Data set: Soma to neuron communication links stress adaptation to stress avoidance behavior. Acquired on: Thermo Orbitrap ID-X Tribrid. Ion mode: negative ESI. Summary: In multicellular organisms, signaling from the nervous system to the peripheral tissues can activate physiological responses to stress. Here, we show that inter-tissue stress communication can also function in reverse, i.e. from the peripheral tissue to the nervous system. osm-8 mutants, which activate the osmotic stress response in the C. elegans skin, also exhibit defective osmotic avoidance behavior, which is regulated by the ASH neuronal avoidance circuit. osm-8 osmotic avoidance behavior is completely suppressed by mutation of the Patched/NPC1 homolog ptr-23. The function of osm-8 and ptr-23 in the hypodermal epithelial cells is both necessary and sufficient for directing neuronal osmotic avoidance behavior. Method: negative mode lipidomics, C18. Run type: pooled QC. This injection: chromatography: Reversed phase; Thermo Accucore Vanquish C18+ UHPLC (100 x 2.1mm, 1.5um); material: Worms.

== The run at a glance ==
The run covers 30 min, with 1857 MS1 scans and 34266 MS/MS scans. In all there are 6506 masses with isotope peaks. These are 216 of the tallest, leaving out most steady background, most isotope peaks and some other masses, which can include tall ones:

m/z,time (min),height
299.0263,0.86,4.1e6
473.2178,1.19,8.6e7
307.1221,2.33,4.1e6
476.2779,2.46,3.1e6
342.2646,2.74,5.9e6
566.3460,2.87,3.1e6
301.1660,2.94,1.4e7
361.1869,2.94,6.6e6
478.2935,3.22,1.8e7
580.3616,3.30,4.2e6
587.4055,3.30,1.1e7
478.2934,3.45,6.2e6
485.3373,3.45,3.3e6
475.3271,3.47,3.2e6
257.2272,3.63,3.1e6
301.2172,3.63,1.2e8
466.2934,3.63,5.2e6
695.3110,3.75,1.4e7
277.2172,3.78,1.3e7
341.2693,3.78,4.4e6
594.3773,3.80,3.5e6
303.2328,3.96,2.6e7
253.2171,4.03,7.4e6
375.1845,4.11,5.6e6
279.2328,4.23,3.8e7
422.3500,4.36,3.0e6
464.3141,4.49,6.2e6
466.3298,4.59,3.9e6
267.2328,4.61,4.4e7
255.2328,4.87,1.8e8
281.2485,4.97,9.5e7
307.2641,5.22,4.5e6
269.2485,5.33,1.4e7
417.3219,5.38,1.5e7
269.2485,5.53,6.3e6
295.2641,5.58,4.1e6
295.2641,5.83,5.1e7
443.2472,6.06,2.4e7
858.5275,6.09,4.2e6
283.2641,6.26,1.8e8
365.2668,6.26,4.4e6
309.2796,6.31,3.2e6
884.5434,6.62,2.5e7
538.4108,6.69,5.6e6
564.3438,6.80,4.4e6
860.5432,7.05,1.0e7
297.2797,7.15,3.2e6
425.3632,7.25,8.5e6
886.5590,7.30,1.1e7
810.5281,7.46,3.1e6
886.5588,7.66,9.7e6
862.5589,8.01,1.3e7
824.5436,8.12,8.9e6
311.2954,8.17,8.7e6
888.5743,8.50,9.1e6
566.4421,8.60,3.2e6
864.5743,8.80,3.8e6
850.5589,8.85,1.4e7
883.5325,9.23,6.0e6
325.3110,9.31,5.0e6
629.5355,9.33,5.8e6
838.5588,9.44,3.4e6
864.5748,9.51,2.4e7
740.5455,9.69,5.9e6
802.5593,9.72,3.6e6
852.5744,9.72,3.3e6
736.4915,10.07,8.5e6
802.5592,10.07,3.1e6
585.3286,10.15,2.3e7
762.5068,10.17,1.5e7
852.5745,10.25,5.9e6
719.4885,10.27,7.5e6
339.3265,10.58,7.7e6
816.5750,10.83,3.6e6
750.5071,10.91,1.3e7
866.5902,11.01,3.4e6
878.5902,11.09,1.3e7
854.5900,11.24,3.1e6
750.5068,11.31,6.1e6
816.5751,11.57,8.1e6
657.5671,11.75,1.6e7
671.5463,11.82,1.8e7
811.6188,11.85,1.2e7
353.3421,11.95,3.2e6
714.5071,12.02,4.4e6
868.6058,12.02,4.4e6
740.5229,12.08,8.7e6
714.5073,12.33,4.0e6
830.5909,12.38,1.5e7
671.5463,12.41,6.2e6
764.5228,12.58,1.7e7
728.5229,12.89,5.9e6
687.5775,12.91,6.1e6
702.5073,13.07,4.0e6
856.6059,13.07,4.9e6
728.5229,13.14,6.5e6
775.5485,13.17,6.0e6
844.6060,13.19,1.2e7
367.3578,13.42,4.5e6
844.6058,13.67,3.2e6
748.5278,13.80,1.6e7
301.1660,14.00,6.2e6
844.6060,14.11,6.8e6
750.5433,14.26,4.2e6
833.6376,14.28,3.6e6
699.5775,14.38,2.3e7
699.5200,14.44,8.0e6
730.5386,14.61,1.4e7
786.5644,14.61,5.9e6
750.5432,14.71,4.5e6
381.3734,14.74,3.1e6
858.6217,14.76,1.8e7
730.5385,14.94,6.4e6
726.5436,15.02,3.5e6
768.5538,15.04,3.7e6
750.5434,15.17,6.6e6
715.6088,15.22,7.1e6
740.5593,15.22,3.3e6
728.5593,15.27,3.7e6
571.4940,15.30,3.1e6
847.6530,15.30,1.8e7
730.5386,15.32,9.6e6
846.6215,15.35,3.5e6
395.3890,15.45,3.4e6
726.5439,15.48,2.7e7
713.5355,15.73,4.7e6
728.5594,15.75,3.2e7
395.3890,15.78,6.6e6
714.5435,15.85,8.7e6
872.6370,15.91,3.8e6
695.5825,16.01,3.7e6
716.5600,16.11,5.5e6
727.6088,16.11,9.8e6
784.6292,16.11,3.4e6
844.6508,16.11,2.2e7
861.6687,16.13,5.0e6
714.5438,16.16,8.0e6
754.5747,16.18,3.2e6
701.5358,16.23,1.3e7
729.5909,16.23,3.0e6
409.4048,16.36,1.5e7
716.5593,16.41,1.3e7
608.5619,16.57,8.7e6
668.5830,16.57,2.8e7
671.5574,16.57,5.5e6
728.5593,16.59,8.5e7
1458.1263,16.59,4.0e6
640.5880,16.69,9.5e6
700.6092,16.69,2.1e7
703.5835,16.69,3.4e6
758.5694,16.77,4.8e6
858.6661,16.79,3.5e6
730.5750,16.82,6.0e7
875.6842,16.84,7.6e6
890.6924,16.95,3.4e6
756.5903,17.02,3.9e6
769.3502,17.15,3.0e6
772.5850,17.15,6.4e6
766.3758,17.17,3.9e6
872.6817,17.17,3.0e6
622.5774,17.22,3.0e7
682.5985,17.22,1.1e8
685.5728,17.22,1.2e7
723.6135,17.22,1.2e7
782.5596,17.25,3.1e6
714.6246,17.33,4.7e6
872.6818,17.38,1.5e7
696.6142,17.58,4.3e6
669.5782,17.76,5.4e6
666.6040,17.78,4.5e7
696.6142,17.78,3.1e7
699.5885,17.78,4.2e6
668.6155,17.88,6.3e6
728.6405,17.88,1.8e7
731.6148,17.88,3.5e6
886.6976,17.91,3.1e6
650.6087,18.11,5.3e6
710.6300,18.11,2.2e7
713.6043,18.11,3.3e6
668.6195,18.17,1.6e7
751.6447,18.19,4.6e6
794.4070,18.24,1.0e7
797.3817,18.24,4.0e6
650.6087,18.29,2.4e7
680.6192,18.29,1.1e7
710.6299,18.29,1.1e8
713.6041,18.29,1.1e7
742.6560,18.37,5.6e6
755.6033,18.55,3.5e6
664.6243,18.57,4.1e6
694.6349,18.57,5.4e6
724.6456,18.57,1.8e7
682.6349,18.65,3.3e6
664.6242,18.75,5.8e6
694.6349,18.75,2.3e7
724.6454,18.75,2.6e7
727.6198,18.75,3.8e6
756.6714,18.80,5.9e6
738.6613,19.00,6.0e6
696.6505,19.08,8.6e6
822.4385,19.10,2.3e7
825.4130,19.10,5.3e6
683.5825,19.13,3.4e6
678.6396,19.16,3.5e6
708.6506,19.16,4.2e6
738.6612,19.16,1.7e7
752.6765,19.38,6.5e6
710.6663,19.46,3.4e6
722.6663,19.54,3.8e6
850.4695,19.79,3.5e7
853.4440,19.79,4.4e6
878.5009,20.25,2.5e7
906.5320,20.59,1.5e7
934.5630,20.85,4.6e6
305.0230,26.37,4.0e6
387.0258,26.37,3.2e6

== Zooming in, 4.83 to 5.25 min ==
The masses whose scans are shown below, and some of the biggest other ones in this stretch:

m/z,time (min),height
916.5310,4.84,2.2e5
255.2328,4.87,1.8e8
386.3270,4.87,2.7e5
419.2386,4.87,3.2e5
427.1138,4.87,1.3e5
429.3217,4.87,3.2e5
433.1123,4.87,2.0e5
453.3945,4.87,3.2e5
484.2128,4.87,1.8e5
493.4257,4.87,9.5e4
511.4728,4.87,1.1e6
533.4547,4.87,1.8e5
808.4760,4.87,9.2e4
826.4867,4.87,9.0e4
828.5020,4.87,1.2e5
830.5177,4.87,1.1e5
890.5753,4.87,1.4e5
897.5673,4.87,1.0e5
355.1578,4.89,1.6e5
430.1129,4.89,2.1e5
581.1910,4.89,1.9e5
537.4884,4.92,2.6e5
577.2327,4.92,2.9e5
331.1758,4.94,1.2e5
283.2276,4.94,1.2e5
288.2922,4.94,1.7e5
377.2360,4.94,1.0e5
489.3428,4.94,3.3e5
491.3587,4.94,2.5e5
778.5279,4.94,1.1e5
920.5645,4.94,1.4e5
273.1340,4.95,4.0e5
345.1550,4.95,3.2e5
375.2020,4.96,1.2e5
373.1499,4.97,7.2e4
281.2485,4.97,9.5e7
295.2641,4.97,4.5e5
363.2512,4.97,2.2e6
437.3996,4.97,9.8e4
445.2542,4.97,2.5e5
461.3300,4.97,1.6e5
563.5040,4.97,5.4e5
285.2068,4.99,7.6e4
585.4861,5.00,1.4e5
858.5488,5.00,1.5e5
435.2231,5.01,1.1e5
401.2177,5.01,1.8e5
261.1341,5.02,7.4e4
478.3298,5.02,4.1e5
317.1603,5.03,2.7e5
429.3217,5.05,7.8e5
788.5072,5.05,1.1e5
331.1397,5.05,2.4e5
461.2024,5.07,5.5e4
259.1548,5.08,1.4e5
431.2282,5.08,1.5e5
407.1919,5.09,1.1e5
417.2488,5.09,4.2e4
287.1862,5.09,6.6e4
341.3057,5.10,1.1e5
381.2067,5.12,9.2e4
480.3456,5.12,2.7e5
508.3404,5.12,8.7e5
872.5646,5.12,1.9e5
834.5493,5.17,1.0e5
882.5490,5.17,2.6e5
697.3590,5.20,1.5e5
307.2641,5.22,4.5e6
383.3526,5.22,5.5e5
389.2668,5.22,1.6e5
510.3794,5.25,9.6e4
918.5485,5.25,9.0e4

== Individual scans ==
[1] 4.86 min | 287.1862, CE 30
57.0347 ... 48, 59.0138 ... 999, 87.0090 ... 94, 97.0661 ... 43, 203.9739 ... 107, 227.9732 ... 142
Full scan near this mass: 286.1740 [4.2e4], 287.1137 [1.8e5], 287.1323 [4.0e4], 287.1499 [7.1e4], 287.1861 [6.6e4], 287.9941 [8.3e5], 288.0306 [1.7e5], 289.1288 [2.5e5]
Best ion formula, uncertain: C15H27O5-. Another ion of the same compound would help confirm this. Confidence 0.76. The spectrum may be mixed.
Annotated peaks:
- m/z 57.0347 C3H5O-
- m/z 59.0138 C2H3O2-
- m/z 87.0090 C3H3O3-
- m/z 97.0661 C6H9O-

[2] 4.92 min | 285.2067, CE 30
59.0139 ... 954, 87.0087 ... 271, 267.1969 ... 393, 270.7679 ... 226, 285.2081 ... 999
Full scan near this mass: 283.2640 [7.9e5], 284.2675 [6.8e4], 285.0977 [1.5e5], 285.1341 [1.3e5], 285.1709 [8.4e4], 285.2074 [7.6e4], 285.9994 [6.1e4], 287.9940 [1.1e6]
The ion is C16H29O4-. Confidence 1.00.
Annotated peaks:
- m/z 59.0139 C2H3O2-
- m/z 87.0087 C3H3O3-
- m/z 267.1969 C16H27O3- (loss of H2O)
- m/z 285.2081 C16H29O4- (precursor)

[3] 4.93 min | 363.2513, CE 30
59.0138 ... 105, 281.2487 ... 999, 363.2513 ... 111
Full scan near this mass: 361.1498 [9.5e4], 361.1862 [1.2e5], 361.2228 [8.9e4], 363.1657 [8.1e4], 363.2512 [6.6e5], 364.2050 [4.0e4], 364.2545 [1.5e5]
The ion is C20H36NaO4-. Another ion of the same compound would help confirm this. Confidence 0.95.
Annotated peaks:
- m/z 59.0138 C2H3O2-
- m/z 281.2487 C18H33O2- (loss of C2H3NaO2)
- m/z 363.2513 C20H36NaO4- (precursor)

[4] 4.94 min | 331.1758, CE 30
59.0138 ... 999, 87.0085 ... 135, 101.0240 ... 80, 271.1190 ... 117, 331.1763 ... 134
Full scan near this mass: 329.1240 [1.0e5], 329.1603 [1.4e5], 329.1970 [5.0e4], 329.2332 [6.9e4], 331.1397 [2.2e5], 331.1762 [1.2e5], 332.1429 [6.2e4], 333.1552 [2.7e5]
The ion is C16H27O7-. Confidence 0.98.
Annotated peaks:
- m/z 59.0138 C2H3O2-
- m/z 87.0085 C3H3O3-
- m/z 101.0240 C4H5O3-
- m/z 271.1190 C13H19O6- (loss of C3H8O)
- m/z 331.1763 C16H27O7- (precursor)

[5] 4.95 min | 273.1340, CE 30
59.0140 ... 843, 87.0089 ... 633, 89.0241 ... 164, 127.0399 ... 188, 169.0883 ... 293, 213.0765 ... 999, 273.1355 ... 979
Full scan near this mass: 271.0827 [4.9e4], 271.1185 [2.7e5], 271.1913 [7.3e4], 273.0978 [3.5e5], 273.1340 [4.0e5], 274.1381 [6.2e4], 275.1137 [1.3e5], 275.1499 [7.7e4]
The ion is C13H21O6-. Confidence 1.00.
Annotated peaks:
- m/z 59.0140 C2H3O2-
- m/z 87.0089 C3H3O3-
- m/z 89.0241 C3H5O3-
- m/z 127.0399 C6H7O3-
- m/z 213.0765 C10H13O5- (loss of C3H8O)
- m/z 273.1355 C13H21O6- (precursor)

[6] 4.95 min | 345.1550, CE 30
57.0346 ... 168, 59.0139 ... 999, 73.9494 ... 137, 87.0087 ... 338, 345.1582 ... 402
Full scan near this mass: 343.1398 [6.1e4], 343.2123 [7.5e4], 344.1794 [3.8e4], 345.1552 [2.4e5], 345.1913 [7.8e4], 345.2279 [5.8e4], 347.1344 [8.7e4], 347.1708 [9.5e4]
The ion is C16H25O8-. Confidence 0.98.
Annotated peaks:
- m/z 57.0346 C3H5O-
- m/z 59.0139 C2H3O2-
- m/z 87.0087 C3H3O3-
- m/z 345.1582 C16H25O8- (precursor)

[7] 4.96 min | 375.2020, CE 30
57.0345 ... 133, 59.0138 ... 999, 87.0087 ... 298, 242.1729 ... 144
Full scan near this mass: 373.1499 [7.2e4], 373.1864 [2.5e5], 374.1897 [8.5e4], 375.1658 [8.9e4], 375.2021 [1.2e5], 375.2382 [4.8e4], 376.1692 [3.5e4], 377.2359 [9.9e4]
The ion is C18H31O8-. Confidence 0.96.
Annotated peaks:
- m/z 57.0345 C3H5O-
- m/z 59.0138 C2H3O2-
- m/z 87.0087 C3H3O3-

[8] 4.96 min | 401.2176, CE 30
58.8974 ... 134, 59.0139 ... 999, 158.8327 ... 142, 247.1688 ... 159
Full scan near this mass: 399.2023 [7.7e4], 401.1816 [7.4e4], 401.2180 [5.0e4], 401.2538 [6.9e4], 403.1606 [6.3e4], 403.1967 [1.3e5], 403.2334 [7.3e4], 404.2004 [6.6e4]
The ion is C20H33O8-. Confidence 0.98.
Annotated peaks:
- m/z 59.0139 C2H3O2-

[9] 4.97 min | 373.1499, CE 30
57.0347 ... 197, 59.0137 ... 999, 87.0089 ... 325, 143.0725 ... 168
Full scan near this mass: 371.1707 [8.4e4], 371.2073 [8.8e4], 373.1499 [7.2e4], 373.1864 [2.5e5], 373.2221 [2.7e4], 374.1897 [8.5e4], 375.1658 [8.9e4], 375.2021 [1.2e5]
The ion is C17H25O9-. Confidence 0.96.
Annotated peaks:
- m/z 57.0347 C3H5O-
- m/z 59.0137 C2H3O2-
- m/z 87.0089 C3H3O3-

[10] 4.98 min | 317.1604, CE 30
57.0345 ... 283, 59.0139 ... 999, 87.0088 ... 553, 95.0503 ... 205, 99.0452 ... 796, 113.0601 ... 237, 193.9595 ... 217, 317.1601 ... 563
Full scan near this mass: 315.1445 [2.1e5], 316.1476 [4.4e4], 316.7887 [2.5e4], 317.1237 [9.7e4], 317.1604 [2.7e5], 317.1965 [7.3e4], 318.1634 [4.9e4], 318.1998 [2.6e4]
The ion is C15H25O7-. Confidence 0.92.
Annotated peaks:
- m/z 57.0345 C3H5O-
- m/z 59.0139 C2H3O2-
- m/z 87.0088 C3H3O3-
- m/z 95.0503 C6H7O-
- m/z 99.0452 C5H7O2-
- m/z 113.0601 C6H9O2-
- m/z 317.1601 C15H25O7- (precursor)

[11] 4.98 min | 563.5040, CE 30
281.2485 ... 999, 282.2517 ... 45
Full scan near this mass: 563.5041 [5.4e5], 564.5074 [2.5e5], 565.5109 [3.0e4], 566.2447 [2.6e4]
The ion is C36H67O4-. Confidence 0.99. Class: Fatty Acyls.
Annotated peaks:
- m/z 281.2485 C18H33O2-

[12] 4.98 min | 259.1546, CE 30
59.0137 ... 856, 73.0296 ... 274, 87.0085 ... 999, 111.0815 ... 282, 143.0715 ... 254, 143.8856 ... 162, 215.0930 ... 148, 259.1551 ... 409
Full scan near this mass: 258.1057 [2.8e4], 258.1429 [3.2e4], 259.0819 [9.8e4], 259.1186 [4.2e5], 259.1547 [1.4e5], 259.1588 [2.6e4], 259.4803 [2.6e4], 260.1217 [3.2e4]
The ion is C13H23O5-. Confidence 1.00.
Annotated peaks:
- m/z 59.0137 C2H3O2-
- m/z 73.0296 C3H5O2-
- m/z 87.0085 C3H3O3-
- m/z 111.0815 C7H11O-
- m/z 143.0715 C7H11O3-
- m/z 215.0930 C10H15O5- (loss of C3H8)
- m/z 259.1551 C13H23O5- (precursor)

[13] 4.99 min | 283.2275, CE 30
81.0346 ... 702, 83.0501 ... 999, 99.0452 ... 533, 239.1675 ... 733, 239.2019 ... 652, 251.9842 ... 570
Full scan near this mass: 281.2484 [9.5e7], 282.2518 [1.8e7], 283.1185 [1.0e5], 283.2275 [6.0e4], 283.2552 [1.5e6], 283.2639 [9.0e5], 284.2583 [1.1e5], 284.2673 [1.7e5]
The ion is C17H31O3-. Confidence 0.96.
Annotated peaks:
- m/z 81.0346 C5H5O-
- m/z 83.0501 C5H7O-
- m/z 99.0452 C5H7O2-
- m/z 239.2019 C15H27O2- (loss of C2H4O)

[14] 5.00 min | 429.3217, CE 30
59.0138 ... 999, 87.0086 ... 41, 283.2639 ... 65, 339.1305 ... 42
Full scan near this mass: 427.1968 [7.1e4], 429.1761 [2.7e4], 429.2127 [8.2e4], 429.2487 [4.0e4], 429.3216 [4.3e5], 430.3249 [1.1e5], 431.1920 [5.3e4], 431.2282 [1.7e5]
Best ion formula, uncertain: C24H45O6-. Confidence 0.68.
Annotated peaks:
- m/z 59.0138 C2H3O2-
- m/z 87.0086 C3H3O3-
- m/z 283.2639 C18H35O2-

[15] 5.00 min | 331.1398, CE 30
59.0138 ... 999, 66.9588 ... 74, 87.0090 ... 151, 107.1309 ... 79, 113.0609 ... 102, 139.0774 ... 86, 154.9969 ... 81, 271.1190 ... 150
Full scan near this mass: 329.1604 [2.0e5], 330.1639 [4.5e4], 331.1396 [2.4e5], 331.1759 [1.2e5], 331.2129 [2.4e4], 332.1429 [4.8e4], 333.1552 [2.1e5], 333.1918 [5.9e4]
The ion is C15H23O8-. Confidence 0.99.
Annotated peaks:
- m/z 59.0138 C2H3O2-
- m/z 87.0090 C3H3O3-
- m/z 113.0609 C6H9O2-
- m/z 139.0774 C8H11O2-
- m/z 271.1190 C13H19O6- (loss of C2H4O2)

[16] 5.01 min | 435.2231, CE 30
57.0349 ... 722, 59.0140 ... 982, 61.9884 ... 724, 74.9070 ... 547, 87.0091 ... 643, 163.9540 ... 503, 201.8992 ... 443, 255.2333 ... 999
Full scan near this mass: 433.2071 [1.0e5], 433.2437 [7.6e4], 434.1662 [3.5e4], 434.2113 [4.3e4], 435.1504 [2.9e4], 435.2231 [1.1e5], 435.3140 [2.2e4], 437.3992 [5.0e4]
The ion is C20H35O10-. Another ion of the same compound would help confirm this. Confidence 0.95.
Annotated peaks:
- m/z 57.0349 C3H5O-
- m/z 59.0140 C2H3O2-
- m/z 87.0091 C3H3O3-
- m/z 255.2333 C16H31O2-

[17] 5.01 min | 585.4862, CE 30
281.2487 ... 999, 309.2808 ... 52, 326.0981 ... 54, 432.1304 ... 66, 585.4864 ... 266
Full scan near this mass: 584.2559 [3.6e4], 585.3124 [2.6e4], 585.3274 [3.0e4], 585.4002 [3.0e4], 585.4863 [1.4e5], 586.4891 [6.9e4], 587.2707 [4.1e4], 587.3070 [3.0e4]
The ion is C36H66NaO4-. Another ion of the same compound would help confirm this. Confidence 0.97.
Annotated peaks:
- m/z 281.2487 C18H33O2-
- m/z 309.2808 C20H37O2-
- m/z 585.4864 C36H66NaO4- (precursor)

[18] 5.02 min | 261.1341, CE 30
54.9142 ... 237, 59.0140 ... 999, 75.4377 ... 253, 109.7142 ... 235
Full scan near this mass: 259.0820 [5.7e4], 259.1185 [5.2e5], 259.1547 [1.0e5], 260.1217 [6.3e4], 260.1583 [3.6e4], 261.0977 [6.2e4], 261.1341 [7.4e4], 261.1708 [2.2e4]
The ion is C12H21O6-. A better scan would help confirm this. Confidence 0.97. The spectrum may be mixed.
Annotated peaks:
- m/z 59.0140 C2H3O2-

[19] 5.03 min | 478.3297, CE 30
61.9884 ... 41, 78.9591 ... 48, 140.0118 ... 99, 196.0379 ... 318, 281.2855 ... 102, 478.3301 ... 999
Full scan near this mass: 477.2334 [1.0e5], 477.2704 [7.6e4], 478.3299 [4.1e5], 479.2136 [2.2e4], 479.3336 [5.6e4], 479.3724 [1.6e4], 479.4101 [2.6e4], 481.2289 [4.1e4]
The ion is C24H49NO6P-. Confidence 0.99. Class: Glycerophospholipids.
Annotated peaks:
- m/z 78.9591 O3P-
- m/z 140.0118 C2H7NO4P-
- m/z 196.0379 C5H11NO5P-
- m/z 281.2855 C19H37O-
- m/z 478.3301 C24H49NO6P- (precursor)

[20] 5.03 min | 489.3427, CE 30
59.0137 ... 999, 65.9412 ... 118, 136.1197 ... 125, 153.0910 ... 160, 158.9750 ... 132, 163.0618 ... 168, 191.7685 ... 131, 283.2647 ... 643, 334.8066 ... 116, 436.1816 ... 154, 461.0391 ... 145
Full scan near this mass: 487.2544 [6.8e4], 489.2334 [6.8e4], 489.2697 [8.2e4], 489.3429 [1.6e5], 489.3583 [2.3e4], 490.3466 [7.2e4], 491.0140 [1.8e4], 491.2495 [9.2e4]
Best ion formula, uncertain: C26H49O8-. Another ion of the same compound would help confirm this. Confidence 0.85. The spectrum may be mixed.
Annotated peaks:
- m/z 59.0137 C2H3O2-
- m/z 163.0618 C6H11O5-
- m/z 283.2647 C18H35O2-

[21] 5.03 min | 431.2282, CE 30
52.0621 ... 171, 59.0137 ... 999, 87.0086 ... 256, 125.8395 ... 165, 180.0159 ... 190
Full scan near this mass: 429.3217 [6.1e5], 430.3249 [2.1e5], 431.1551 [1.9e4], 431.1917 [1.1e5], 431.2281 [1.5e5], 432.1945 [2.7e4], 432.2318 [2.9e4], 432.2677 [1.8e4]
Best ion formula, uncertain: C21H35O9-. Confidence 0.64.
Annotated peaks:
- m/z 59.0137 C2H3O2-
- m/z 87.0086 C3H3O3-

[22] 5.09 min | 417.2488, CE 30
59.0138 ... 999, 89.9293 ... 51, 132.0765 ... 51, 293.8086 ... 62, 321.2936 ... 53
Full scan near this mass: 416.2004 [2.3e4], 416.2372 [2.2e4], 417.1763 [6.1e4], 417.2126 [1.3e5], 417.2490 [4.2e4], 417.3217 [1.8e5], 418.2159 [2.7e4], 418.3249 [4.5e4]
The ion is C21H37O8-. Confidence 0.91.
Annotated peaks:
- m/z 59.0138 C2H3O2-

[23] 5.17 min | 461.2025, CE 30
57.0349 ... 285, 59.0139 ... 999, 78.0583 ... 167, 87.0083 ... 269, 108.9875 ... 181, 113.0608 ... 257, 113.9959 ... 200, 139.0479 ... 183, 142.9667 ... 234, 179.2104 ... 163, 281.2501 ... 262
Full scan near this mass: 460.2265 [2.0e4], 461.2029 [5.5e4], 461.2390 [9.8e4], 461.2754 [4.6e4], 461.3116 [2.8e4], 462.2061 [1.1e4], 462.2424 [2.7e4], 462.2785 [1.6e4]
The ion is C21H33O11-. Confidence 0.92.
Annotated peaks:
- m/z 57.0349 C3H5O-
- m/z 59.0139 C2H3O2-
- m/z 87.0083 C3H3O3-
- m/z 113.0608 C6H9O2-
- m/z 113.9959 C4H2O4-•

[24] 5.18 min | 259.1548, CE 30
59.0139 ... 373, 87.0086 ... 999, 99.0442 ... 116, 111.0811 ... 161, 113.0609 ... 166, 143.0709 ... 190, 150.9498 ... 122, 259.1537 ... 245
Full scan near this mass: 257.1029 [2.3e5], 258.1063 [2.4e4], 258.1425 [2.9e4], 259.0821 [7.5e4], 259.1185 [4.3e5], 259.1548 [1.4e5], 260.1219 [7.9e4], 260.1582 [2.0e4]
The ion is C13H23O5-. Confidence 1.00.
Annotated peaks:
- m/z 59.0139 C2H3O2-
- m/z 87.0086 C3H3O3-
- m/z 99.0442 C5H7O2-
- m/z 111.0811 C7H11O-
- m/z 113.0609 C6H9O2-
- m/z 143.0709 C7H11O3-
- m/z 259.1537 C13H23O5- (precursor)

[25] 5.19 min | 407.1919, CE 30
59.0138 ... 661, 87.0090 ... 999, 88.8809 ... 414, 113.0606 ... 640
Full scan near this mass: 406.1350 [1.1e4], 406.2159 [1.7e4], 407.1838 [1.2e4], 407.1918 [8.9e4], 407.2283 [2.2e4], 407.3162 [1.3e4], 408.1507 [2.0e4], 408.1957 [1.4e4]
The ion is C18H31O10-. Confidence 0.91.
Annotated peaks:
- m/z 59.0138 C2H3O2-
- m/z 87.0090 C3H3O3-
- m/z 113.0606 C6H9O2-

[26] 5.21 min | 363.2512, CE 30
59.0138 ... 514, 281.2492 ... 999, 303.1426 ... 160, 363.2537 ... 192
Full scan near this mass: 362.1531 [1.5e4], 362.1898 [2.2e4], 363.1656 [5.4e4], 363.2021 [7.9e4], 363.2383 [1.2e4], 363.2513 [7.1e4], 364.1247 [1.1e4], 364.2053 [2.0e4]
Best ion formula, uncertain: C20H36NaO4-. Another ion of the same compound would help confirm this. Confidence 0.77. The spectrum may be mixed.
Annotated peaks:
- m/z 59.0138 C2H3O2-
- m/z 281.2492 C18H33O2- (loss of C2H3NaO2)
- m/z 363.2537 C20H36NaO4- (precursor)

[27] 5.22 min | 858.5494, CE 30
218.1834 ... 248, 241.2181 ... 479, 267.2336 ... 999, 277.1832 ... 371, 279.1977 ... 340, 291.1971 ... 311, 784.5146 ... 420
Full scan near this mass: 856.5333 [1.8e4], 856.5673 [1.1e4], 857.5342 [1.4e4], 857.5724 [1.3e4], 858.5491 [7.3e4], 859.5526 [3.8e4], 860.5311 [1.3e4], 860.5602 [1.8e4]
Best ion formula, uncertain: C45H81NO12P-.
Annotated peaks:
- m/z 241.2181 C15H29O2-
- m/z 267.2336 C17H31O2-
- m/z 277.1832 C20H23N-•
- m/z 291.1971 C18H27O3-
- m/z 784.5146 C42H75NO10P- (loss of C3H6O2)

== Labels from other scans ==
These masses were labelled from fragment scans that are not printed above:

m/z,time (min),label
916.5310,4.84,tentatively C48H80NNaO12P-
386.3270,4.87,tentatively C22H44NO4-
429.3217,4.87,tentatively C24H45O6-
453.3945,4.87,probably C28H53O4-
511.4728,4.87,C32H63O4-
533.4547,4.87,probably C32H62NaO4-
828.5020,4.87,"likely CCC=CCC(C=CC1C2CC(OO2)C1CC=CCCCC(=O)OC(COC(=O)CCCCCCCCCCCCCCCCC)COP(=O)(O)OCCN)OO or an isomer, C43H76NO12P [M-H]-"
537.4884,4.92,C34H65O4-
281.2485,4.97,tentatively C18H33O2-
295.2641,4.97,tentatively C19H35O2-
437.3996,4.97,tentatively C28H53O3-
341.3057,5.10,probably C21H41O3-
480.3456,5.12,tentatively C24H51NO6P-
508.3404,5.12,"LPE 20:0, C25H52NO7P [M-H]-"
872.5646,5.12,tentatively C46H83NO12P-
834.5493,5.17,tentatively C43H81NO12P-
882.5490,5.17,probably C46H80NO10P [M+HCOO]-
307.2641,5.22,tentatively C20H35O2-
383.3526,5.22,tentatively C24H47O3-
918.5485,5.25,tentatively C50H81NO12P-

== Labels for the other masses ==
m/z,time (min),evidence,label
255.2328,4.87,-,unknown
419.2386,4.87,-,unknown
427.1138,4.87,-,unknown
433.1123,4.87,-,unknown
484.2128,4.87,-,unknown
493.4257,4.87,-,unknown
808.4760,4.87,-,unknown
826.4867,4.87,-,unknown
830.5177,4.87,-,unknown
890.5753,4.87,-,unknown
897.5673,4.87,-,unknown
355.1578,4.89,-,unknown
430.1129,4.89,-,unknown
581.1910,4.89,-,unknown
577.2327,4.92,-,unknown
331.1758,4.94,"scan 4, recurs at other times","C16H27O7- (perhaps background, or a peak's tail)"
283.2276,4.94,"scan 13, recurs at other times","C17H31O3- (perhaps background, or a peak's tail)"
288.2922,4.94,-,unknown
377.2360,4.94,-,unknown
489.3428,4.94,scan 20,tentatively C26H49O8- (the spectrum may be mixed)
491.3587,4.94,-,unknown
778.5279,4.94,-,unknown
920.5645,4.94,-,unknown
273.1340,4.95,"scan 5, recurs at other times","C13H21O6- (perhaps background, or a peak's tail)"
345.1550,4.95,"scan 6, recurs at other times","C16H25O8- (perhaps background, or a peak's tail)"
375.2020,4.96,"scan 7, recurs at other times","C18H31O8- (perhaps background, or a peak's tail)"
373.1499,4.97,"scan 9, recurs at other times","C17H25O9- (perhaps background, or a peak's tail)"
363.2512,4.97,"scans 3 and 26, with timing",probably [M-H+CH3COONa]- of the molecule that gives 281.2485 (tentatively C18H34O2)
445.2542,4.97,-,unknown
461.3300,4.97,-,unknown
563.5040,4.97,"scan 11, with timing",probably [2M-H]- of the molecule that gives 281.2485 (tentatively C18H34O2)
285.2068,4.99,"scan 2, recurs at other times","C16H29O4- (perhaps background, or a peak's tail)"
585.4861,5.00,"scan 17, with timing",probably [2M+Na-2H]- of the molecule that gives 281.2485 (tentatively C18H34O2)
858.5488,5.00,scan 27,tentatively C45H81NO12P-
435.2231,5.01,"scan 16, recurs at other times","probably C20H35O10- (perhaps background, or a peak's tail)"
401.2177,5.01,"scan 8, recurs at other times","C20H33O8- (perhaps background, or a peak's tail)"
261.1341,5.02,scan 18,probably C12H21O6- (the spectrum may be mixed)
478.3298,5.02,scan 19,C24H49NO6P-
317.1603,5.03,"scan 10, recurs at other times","C15H25O7- (perhaps background, or a peak's tail)"
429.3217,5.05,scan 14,tentatively C24H45O6-
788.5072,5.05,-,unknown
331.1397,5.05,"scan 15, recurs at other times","C15H23O8- (perhaps background, or a peak's tail)"
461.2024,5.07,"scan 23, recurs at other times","C21H33O11- (perhaps background, or a peak's tail)"
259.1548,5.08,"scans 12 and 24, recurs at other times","C13H23O5- (perhaps background, or a peak's tail)"
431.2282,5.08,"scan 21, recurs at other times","tentatively C21H35O9- (perhaps background, or a peak's tail)"
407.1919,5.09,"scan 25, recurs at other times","C18H31O10- (perhaps background, or a peak's tail)"
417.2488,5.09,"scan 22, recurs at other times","C21H37O8- (perhaps background, or a peak's tail)"
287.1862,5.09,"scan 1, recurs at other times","tentatively C15H27O5- (the spectrum may be mixed) (perhaps background, or a peak's tail)"
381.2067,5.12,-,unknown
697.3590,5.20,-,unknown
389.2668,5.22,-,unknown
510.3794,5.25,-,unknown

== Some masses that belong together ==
- At 4.97 min, 4 masses probably come from one molecule, C18H34O2: 281.2485 [M-H]-, 363.2512 [M-H+CH3COONa]-, 563.5040 [2M-H]- and 585.4861 [2M+Na-2H]-.